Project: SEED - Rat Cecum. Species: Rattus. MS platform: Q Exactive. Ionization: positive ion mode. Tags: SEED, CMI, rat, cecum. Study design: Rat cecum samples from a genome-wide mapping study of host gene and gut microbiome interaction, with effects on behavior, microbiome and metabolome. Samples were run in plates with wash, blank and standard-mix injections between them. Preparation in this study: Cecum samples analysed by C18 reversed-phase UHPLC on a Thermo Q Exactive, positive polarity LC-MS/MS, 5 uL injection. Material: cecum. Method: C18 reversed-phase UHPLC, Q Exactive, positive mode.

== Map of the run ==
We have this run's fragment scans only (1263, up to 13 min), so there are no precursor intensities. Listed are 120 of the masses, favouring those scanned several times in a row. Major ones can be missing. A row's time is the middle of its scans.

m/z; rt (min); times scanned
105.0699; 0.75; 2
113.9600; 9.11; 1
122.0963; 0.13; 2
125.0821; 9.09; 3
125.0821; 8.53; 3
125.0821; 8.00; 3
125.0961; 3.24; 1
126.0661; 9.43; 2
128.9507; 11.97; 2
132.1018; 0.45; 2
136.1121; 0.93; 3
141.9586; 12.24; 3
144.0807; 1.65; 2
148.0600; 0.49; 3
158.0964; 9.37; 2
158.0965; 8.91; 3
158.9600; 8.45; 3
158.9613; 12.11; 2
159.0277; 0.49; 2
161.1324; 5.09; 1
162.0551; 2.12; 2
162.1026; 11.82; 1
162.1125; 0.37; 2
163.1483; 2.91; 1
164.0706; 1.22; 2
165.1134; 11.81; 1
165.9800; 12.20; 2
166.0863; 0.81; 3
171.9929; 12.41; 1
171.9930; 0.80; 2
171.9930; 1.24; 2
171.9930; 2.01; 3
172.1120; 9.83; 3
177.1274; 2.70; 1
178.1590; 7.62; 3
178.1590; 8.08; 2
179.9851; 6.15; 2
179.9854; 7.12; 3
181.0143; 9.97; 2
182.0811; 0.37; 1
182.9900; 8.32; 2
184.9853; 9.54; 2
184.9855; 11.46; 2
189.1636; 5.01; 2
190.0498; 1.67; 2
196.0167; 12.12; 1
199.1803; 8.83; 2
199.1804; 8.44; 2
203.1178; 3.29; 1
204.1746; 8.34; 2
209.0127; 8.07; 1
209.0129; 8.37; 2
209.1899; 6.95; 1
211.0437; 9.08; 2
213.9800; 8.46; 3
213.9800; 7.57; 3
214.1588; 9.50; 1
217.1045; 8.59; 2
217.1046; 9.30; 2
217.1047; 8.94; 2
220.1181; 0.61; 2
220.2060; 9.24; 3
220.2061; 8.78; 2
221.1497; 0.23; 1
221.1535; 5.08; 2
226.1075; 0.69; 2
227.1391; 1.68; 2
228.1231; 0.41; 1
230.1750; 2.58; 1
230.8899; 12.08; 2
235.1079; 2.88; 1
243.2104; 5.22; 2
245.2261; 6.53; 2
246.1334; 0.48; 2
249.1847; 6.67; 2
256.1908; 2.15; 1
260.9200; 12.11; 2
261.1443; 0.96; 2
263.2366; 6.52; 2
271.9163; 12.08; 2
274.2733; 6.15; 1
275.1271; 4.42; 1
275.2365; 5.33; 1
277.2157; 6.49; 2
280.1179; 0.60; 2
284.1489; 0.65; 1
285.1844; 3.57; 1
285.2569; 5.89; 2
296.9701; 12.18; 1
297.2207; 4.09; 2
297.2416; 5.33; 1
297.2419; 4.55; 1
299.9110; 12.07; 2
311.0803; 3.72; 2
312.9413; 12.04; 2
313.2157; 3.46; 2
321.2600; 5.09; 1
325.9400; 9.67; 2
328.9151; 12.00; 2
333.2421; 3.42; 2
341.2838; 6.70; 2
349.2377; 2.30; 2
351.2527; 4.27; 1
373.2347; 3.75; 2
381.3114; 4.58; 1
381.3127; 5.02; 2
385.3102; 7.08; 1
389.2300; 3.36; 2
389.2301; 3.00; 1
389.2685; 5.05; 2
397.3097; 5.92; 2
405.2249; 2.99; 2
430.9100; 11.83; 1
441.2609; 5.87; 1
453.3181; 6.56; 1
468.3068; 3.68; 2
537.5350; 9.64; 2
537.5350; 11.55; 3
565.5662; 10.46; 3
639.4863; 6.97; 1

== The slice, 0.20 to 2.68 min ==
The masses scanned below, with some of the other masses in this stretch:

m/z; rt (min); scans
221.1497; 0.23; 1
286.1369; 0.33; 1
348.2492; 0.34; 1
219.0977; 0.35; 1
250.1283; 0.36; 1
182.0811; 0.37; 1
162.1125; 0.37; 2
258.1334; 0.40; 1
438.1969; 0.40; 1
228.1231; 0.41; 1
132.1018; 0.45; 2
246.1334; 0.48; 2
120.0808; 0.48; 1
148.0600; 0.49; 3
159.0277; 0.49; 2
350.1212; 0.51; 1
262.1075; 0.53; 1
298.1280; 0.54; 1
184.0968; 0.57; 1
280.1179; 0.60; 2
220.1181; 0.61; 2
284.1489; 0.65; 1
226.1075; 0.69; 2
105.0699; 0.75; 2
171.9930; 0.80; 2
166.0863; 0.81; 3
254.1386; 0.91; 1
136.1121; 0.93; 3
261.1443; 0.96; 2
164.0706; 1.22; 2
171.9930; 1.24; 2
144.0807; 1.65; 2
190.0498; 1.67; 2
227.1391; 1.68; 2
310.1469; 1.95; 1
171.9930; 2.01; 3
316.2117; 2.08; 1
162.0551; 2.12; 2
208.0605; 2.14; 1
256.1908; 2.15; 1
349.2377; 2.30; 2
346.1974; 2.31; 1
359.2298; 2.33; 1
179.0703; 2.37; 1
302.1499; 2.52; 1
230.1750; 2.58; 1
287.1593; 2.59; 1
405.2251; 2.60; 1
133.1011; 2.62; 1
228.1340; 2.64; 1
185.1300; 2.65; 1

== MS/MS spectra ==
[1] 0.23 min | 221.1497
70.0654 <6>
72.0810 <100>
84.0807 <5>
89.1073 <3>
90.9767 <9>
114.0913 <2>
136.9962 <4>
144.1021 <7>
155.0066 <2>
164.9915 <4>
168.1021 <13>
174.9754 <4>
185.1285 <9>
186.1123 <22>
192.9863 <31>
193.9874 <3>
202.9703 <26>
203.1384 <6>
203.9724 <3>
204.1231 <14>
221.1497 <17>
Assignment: Ion C9H21N2O4+, likely [M+H]+ of C9H20N2O4; structure open. (p = 0.97). Likely class: Organooxygen compounds.
Peak assignments: 70.0654 = C4H8N+ loss of C5H13NO4; 72.0810 = C4H10N+ loss of C5H11NO4; 84.0807 = C5H10N+ loss of C4H11NO4; 144.1021 = C7H14NO2+ loss of C2H7NO2; 168.1021 = C9H14NO2+ loss of 2 H2O + NH3; 185.1285 = C9H17N2O2+ loss of 2 H2O; 186.1123 = C9H16NO3+ loss of H2O + NH3; 203.1384 = C9H19N2O3+ loss of H2O; 204.1231 = C9H18NO4+ loss of NH3; 221.1497 = precursor
Chance of each structure for C9H20N2O4 [M+H]+: NCCCCNCC(=O)C(O)C(O)CO (in silico) 0.18; 2-(4-aminobutylamino)oxane-3,4,5-triol, NCCCCNC1OCC(O)C(O)C1O 0.03; not listed 0.79

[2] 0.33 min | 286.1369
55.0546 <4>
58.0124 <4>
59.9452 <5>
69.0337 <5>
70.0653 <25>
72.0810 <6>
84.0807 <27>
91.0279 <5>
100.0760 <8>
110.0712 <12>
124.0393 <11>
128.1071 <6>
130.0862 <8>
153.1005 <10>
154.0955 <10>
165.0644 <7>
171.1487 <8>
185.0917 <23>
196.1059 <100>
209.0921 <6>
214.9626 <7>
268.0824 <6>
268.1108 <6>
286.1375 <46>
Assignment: Ion formula probably C10H21N3NaO5+. This ion alone may not settle the call. (p = 0.77).
Peak assignments: 55.0546 = C4H7+; 69.0337 = C4H5O+; 70.0653 = C4H8N+; 72.0810 = C4H10N+; 84.0807 = C5H10N+; 100.0760 = C5H10NO+ loss of C5H11N2NaO4; 110.0712 = C5H8N3+; 124.0393 = C6H6NO2+; 128.1071 = C7H14NO+ loss of C3H7N2NaO4; 130.0862 = C6H12NO2+ loss of C4H9N2NaO3; 153.1005 = C6H14N2NaO+ loss of C4H7NO4; 154.0955 = C5H13N3NaO+ loss of C5H8O4; 165.0644 = C6H10N2NaO2+ loss of C4H11NO3; 171.1487 = C9H19N2O+ loss of CH2NNaO4; 185.0917 = C8H13N2O3+; 196.1059 = C7H15N3NaO2+ loss of C3H6O3; 209.0921 = C10H13N2O3+; 286.1375 = precursor

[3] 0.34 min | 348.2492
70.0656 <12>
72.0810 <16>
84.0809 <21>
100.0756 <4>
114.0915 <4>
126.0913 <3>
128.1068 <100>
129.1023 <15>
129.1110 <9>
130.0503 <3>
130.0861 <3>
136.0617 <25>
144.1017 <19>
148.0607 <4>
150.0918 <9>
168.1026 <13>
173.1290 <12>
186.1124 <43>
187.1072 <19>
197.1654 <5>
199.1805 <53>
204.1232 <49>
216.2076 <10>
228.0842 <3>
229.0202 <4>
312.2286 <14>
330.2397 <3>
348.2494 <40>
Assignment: Ion C16H34N3O5+, likely [M+H]+ of C16H33N3O5; structure open. (p = 0.94).
Peak assignments: 70.0656 = C4H8N+; 72.0810 = C4H10N+; 84.0809 = C5H10N+; 114.0915 = C6H12NO+; 128.1068 = C7H14NO+; 129.1023 = C6H13N2O+; 144.1017 = C7H14NO2+; 148.0607 = C5H10NO4+; 150.0918 = C9H12NO+; 168.1026 = C9H14NO2+; 173.1290 = C8H17N2O2+ loss of C8H17NO3; 186.1124 = C9H16NO3+ loss of C7H18N2O2; 187.1072 = C8H15N2O3+ loss of C8H19NO2; 197.1654 = C11H21N2O+ loss of C5H13NO4; 199.1805 = C11H23N2O+ loss of C5H11NO4; 204.1232 = C9H18NO4+ loss of C7H16N2O; 216.2076 = C11H26N3O+ loss of C5H8O4; 312.2286 = C16H30N3O3+ loss of 2 H2O; 348.2494 = precursor

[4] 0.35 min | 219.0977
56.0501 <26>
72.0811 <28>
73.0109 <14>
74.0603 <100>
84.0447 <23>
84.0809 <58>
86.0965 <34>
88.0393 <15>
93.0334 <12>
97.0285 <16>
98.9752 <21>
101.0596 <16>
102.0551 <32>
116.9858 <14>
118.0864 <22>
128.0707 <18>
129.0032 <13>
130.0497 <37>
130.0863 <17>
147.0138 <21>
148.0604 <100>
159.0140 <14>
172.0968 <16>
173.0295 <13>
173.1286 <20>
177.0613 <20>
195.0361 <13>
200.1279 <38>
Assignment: Ion C8H15N2O5+, likely [M+H]+ of C8H14N2O5; structure open. (p = 0.98).
Peak assignments: 56.0501 = C3H6N+ loss of C5H9NO5; 72.0811 = C4H10N+ loss of C4H5NO5; 74.0603 = C3H8NO+ loss of C5H7NO4; 84.0447 = C4H6NO+ loss of C4H9NO4; 84.0809 = C5H10N+ loss of C3H5NO5; 86.0965 = C5H12N+ loss of C3H3NO5; 88.0393 = C3H6NO2+ loss of C5H9NO3; 93.0334 = C6H5O+; 97.0285 = C5H5O2+ loss of C3H10N2O3; 101.0596 = C5H9O2+ loss of C3H6N2O3; 102.0551 = C4H8NO2+ loss of C4H7NO3; 118.0864 = C5H12NO2+ loss of C3H3NO3; 128.0707 = C6H10NO2+ loss of C2H5NO3; 130.0497 = C5H8NO3+ loss of C3H7NO2; 130.0863 = C6H12NO2+ loss of C2H3NO3; 148.0604 = C5H10NO4+ loss of C3H5NO

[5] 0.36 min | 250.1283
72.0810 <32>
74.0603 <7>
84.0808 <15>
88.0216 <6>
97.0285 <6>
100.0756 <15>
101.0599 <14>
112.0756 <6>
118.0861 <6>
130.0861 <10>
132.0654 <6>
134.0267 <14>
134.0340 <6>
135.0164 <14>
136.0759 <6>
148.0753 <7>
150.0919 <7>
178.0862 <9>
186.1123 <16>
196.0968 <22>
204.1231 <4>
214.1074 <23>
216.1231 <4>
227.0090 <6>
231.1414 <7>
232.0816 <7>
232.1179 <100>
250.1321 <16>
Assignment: Ion C10H20NO6+, likely [M+H]+ of C10H19NO6; structure open. (p = 0.88).
Peak assignments: 72.0810 = C4H10N+ loss of C6H10O6; 74.0603 = C3H8NO+ loss of C7H12O5; 84.0808 = C5H10N+ loss of C5H10O6; 97.0285 = C5H5O2+; 100.0756 = C5H10NO+ loss of C5H10O5; 101.0599 = C5H9O2+ loss of C5H11NO4; 112.0756 = C6H10NO+ loss of C4H10O5; 118.0861 = C5H12NO2+ loss of C5H8O4; 130.0861 = C6H12NO2+ loss of C4H8O4; 132.0654 = C5H10NO3+ loss of C5H10O3; 136.0759 = C8H10NO+; 148.0753 = C9H10NO+; 150.0919 = C9H12NO+; 178.0862 = C10H12NO2+; 186.1123 = C9H16NO3+ loss of CH2O2 + H2O; 196.0968 = C10H14NO3+ loss of 3 H2O; 214.1074 = C10H16NO4+ loss of 2 H2O; 232.1179 = C10H18NO5+ loss of H2O
Chance of each structure for C10H19NO6 [M+H]+: CC(C)C(NCC(=O)C(O)C(O)CO)C(=O)O 0.07; CC(C)C(NCC1(O)OCC(O)C1O)C(=O)O (in silico) 0.07; not listed 0.86

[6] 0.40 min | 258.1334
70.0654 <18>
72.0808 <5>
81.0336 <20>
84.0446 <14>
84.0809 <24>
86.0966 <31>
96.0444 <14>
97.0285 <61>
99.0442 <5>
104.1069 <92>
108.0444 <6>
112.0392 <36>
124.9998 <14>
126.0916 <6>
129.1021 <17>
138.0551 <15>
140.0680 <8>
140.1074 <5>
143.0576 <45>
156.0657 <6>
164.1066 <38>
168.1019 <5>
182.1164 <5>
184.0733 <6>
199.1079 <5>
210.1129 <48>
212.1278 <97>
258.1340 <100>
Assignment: The ion is C12H20NO5+. (p = 0.99). Likely class: Carboxylic acids and derivatives.
Peak assignments: 70.0654 = C4H8N+ loss of C8H12O5; 72.0808 = C4H10N+ loss of C8H10O5; 81.0336 = C5H5O+ loss of C7H15NO4; 84.0446 = C4H6NO+ loss of C8H14O4; 84.0809 = C5H10N+ loss of C7H10O5; 86.0966 = C5H12N+ loss of C7H8O5; 96.0444 = C5H6NO+ loss of C7H14O4; 97.0285 = C5H5O2+ loss of C7H15NO3; 99.0442 = C5H7O2+ loss of C7H13NO3; 104.1069 = C5H14NO+ loss of C7H6O4; 108.0444 = C6H6NO+ loss of C6H14O4; 112.0392 = C5H6NO2+ loss of C7H14O3; 126.0916 = C7H12NO+ loss of C5H8O4; 138.0551 = C7H8NO2+ loss of C5H12O3; 140.1074 = C8H14NO+ loss of C4H6O4; 156.0657 = C7H10NO3+ loss of C5H10O2; 164.1066 = C10H14NO+ loss of C2H6O4; 168.1019 = C9H14NO2+ loss of C3H6O3; 210.1129 = C11H16NO3+ loss of CH4O2; 212.1278 = C11H18NO3+ loss of CH2O2; 258.1340 = precursor

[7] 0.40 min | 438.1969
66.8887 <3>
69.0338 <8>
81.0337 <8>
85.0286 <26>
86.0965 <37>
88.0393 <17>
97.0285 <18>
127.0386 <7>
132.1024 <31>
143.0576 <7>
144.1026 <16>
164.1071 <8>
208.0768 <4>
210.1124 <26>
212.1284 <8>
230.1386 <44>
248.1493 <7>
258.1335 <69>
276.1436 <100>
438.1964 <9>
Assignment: The ion is C18H32NO11+. (p = 0.92).
Peak assignments: 69.0338 = C4H5O+; 81.0337 = C5H5O+; 85.0286 = C4H5O2+; 86.0965 = C5H12N+; 88.0393 = C3H6NO2+; 97.0285 = C5H5O2+; 127.0386 = C6H7O3+; 132.1024 = C6H14NO2+; 144.1026 = C7H14NO2+; 164.1071 = C10H14NO+; 210.1124 = C11H16NO3+; 212.1284 = C11H18NO3+; 230.1386 = C11H20NO4+; 248.1493 = C11H22NO5+ loss of C7H10O6; 258.1335 = C12H20NO5+ loss of C6H12O6; 276.1436 = C12H22NO6+ loss of C6H10O5; 438.1964 = precursor

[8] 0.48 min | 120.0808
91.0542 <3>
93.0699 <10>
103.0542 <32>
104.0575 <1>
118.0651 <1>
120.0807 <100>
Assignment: The ion is C8H10N+. (p = 1.00).
Peak assignments: 91.0542 = C7H7+ loss of CH3N; 93.0699 = C7H9+ loss of HCN; 103.0542 = C8H7+ loss of NH3; 120.0807 = precursor

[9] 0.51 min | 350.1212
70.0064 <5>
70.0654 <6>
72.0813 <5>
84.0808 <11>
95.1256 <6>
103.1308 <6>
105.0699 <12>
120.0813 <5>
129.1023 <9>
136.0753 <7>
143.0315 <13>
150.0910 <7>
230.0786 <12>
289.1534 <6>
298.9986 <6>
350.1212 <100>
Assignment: Ion C15H21NNaO7+, likely [M+Na]+ of C15H21NO7; structure open. This scan alone may not settle the call. (p = 0.90).
Peak assignments: 70.0654 = C4H8N+; 72.0813 = C4H10N+; 84.0808 = C5H10N+; 105.0699 = C8H9+; 120.0813 = C8H10N+; 136.0753 = C8H10NO+; 143.0315 = C4H8NaO4+; 150.0910 = C9H12NO+; 230.0786 = C11H13NNaO3+ loss of C4H8O4; 350.1212 = precursor

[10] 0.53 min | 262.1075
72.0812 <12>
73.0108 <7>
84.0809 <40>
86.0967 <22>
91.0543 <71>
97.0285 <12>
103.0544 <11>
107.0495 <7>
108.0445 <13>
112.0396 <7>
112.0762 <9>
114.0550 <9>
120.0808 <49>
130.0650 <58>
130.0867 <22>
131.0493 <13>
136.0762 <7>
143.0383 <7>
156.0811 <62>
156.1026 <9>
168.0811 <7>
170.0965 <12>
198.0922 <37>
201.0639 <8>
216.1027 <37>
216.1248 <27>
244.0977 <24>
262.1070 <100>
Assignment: The ion is C14H16NO4+. (p = 0.99). Likely class: Carboxylic acids and derivatives.
Peak assignments: 72.0812 = C4H10N+ loss of C10H6O4; 84.0809 = C5H10N+ loss of C9H6O4; 91.0543 = C7H7+ loss of C7H9NO4; 97.0285 = C5H5O2+ loss of C9H11NO2; 103.0544 = C8H7+ loss of C6H9NO4; 107.0495 = C7H7O+ loss of C7H9NO3; 108.0445 = C6H6NO+ loss of C8H10O3; 112.0396 = C5H6NO2+ loss of C9H10O2; 112.0762 = C6H10NO+ loss of C8H6O3; 114.0550 = C5H8NO2+ loss of C9H8O2; 120.0808 = C8H10N+ loss of C6H6O4; 130.0650 = C9H8N+ loss of C5H8O4; 130.0867 = C6H12NO2+ loss of C8H4O2; 131.0493 = C9H7O+ loss of C5H9NO3; 136.0762 = C8H10NO+ loss of C6H6O3; 156.0811 = C11H10N+ loss of C3H6O4; 168.0811 = C12H10N+ loss of C2H6O4; 170.0965 = C12H12N+ loss of C2H4O4; 198.0922 = C13H12NO+ loss of CH2O2 + H2O; 216.1027 = C13H14NO2+ loss of CH2O2; 244.0977 = C14H14NO3+ loss of H2O; 262.1070 = precursor

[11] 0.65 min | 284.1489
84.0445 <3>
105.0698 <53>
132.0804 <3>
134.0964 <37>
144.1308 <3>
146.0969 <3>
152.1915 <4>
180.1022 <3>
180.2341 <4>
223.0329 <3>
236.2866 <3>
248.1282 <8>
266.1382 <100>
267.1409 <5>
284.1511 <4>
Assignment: Ion C14H22NO5+, likely [M+H]+ of C14H21NO5; structure open. (p = 0.97).
Peak assignments: 105.0698 = C8H9+ loss of C6H13NO5; 134.0964 = C9H12N+ loss of C5H10O5; 248.1282 = C14H18NO3+ loss of 2 H2O; 266.1382 = C14H20NO4+ loss of H2O; 284.1511 = precursor
Chance of each structure for C14H21NO5 [M+H]+: 3,4,5,6-tetrahydroxy-2-(2-phenylethylamino)hexanal, O=CC(NCCc1ccccc1)C(O)C(O)C(O)CO 0.14; OCC1OC(O)(CNCCc2ccccc2)C(O)C1O (in silico) 0.05; OC1COC(O)(CNCCc2ccccc2)C(O)C1O (in silico) 0.05; OCC1(O)OC(CNCCc2ccccc2)C(O)C1O 0.03; not listed 0.73

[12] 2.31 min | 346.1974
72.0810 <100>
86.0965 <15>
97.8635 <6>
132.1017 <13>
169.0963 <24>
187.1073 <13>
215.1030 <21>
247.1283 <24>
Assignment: Tentatively Val-Asp-Ile, CCC(C)C(NC(=O)C(CC(=O)O)NC(=O)C(N)C(C)C)C(=O)O or a related isomer (C15H27N3O6, [M+H]+). (p = 0.52).
Peak assignments: 72.0810 = C4H10N+; 86.0965 = C5H12N+; 132.1017 = C6H14NO2+; 169.0963 = C8H13N2O2+ loss of C7H15NO4; 187.1073 = C8H15N2O3+ loss of C7H13NO3; 215.1030 = C9H15N2O4+ loss of C6H13NO2; 247.1283 = C10H19N2O5+ loss of C5H9NO
Chance of each structure for C15H27N3O6 [M+H]+: Val-Asp-Ile, CCC(C)C(NC(=O)C(CC(=O)O)NC(=O)C(N)C(C)C)C(=O)O 0.15; Val-Asp-Leu, CC(C)CC(NC(=O)C(CC(=O)O)NC(=O)C(N)C(C)C)C(=O)O 0.06; not listed 0.79

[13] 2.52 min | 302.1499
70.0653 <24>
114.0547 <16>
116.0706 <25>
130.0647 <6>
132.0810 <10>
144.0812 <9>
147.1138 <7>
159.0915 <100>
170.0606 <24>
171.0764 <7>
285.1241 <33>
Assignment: trp-pro, NC(Cc1c[nH]c2ccccc12)C(=O)N1CCCC1C(=O)O or a close isomer (C16H19N3O3, [M+H]+). (p = 0.94). Likely class: Carboxylic acids and derivatives.
Peak assignments: 70.0653 = C4H8N+; 114.0547 = C5H8NO2+ loss of C11H12N2O; 116.0706 = C5H10NO2+ loss of C11H10N2O; 130.0647 = C9H8N+ loss of C7H12N2O3; 132.0810 = C9H10N+ loss of C7H10N2O3; 144.0812 = C10H10N+ loss of C6H10N2O3; 159.0915 = C10H11N2+ loss of C6H9NO3; 170.0606 = C11H8NO+ loss of C5H12N2O2; 171.0764 = C7H11N2O3+ loss of C9H9N; 285.1241 = C16H17N2O3+ loss of NH3

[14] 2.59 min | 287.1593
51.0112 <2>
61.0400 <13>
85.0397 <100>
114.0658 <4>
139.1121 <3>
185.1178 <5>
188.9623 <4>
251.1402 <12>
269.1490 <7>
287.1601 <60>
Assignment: Ion C13H23N2O5+, likely [M+H]+ of C13H22N2O5; structure open. (p = 0.83).
Peak assignments: 85.0397 = C3H5N2O+; 185.1178 = C10H17O3+ loss of C3H6N2O2; 269.1490 = C13H21N2O4+ loss of H2O; 287.1601 = precursor
Chance of each structure for C13H22N2O5 [M+H]+: O=C(O)CCCCCCCC(C(=O)O)C1CNC(=O)N1 (in silico) 0.13; not listed 0.87

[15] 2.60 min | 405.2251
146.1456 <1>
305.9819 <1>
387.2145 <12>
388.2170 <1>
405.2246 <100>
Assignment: The ion is C21H34NaO6+. (p = 0.93).
Peak assignments: 387.2145 = C21H32NaO5+ loss of H2O; 405.2246 = precursor
Chance of each structure for C21H34O6 [M+Na]+: Bicycloalternarene B, CC(=CCCC(C)(O)C1CC2=C(CCC(O)C2=O)O1)CCC(O)C(C)(C)O 0.22; Bicycloalternarene A, CC(C)=CCCC(C)(O)C(O)CCC(C)(O)C1CC2=C(CCC(O)C2=O)O1 0.07; not listed 0.71

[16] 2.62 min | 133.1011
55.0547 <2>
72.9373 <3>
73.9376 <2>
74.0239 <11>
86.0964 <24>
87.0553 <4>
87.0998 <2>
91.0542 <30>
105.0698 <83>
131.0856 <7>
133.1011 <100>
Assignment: Mass differences fit C2H4 to 105.0698, C3H6 to 91.0542. Small ions: 131.0856 C10H11+, 105.0698 C8H9+, 91.0542 C7H7+. Possible markers: 91.0542 (benzyl or tropylium). Formula: undetermined. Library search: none.

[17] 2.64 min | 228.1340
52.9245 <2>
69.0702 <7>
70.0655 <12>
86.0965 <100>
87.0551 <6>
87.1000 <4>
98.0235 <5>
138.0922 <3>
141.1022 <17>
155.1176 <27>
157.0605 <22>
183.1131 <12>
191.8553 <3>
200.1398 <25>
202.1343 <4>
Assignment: The ion is C10H18N3O3+. This ion alone may not settle the call. (p = 0.93).
Peak assignments: 69.0702 = C5H9+ loss of C5H9N3O3; 70.0655 = C4H8N+ loss of C6H10N2O3; 86.0965 = C5H12N+ loss of C5H6N2O3; 87.0551 = C3H7N2O+ loss of C7H11NO2; 98.0235 = C4H4NO2+ loss of C6H14N2O; 141.1022 = C7H13N2O+ loss of C3H5NO2; 155.1176 = C8H15N2O+ loss of C2H3NO2; 157.0605 = C6H9N2O3+ loss of C4H9N; 183.1131 = C9H15N2O2+ loss of CH3NO; 200.1398 = C9H18N3O2+ loss of CO

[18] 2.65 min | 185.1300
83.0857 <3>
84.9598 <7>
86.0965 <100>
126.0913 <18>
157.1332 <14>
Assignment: Small ions: 126.0913 C7H12NO+, 86.0965 C5H12N+. Possible markers: 86.0965 (leucine or isoleucine immonium). Formula: undetermined. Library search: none.

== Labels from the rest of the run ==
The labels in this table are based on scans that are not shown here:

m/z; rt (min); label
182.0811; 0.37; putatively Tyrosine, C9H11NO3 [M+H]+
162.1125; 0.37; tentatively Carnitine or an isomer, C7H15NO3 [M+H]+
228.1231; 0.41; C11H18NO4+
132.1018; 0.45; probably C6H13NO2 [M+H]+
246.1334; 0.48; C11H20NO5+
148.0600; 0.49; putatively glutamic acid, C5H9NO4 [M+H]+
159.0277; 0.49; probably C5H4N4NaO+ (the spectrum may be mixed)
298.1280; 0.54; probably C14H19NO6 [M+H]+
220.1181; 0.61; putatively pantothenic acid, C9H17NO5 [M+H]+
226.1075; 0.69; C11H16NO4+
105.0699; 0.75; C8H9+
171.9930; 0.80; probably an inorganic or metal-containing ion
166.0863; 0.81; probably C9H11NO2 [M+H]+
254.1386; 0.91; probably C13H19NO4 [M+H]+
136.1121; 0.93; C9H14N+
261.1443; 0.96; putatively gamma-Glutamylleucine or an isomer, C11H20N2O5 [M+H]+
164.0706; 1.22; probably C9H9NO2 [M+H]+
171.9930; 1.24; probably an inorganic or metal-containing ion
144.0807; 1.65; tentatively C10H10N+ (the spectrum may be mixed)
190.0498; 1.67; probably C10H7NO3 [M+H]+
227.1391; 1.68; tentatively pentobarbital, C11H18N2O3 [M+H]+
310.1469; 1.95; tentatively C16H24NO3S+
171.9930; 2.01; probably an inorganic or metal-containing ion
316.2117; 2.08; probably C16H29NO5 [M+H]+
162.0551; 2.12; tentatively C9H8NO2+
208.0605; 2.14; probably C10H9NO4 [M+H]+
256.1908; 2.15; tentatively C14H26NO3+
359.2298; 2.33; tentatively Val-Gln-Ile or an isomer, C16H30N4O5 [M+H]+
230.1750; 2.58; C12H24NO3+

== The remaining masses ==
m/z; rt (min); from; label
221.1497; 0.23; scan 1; probably C9H20N2O4 [M+H]+
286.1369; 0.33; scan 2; tentatively C10H21N3NaO5+
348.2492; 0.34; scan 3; probably C16H33N3O5 [M+H]+
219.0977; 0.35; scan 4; probably C8H14N2O5 [M+H]+
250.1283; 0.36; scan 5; probably C10H19NO6 [M+H]+
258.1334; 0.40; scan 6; C12H20NO5+
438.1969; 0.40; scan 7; C18H32NO11+
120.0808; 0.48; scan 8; C8H10N+
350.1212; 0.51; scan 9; probably C15H21NO7 [M+Na]+
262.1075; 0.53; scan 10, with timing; probably [M+H-2H2O]+ of the molecule that gives 298.1280 (C14H19NO6)
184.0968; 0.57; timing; probably [M+H-2H2O]+ of the molecule that gives 220.1181 (putatively pantothenic acid)
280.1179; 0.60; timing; probably [M+H-H2O]+ of the molecule that gives 298.1280 (C14H19NO6)
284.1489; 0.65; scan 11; probably C14H21NO5 [M+H]+
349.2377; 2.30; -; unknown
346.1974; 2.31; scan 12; tentatively Val-Asp-Ile or an isomer, C15H27N3O6 [M+H]+
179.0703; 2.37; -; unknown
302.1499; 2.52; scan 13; trp-pro or an isomer, C16H19N3O3 [M+H]+
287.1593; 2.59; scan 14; probably C13H22N2O5 [M+H]+
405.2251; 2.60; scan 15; C21H34NaO6+
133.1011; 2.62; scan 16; unknown
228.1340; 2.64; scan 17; probably C10H18N3O3+
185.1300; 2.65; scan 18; unknown

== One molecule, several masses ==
- At 0.54 min, 3 masses probably come from one molecule, C14H19NO6: 298.1280 [M+H]+, 280.1179 [M+H-H2O]+ and 262.1075 [M+H-2H2O]+.
- At 0.61 min, 2 masses probably come from one molecule, putatively pantothenic acid (C9H17NO5): 220.1181 [M+H]+ and 184.0968 [M+H-2H2O]+.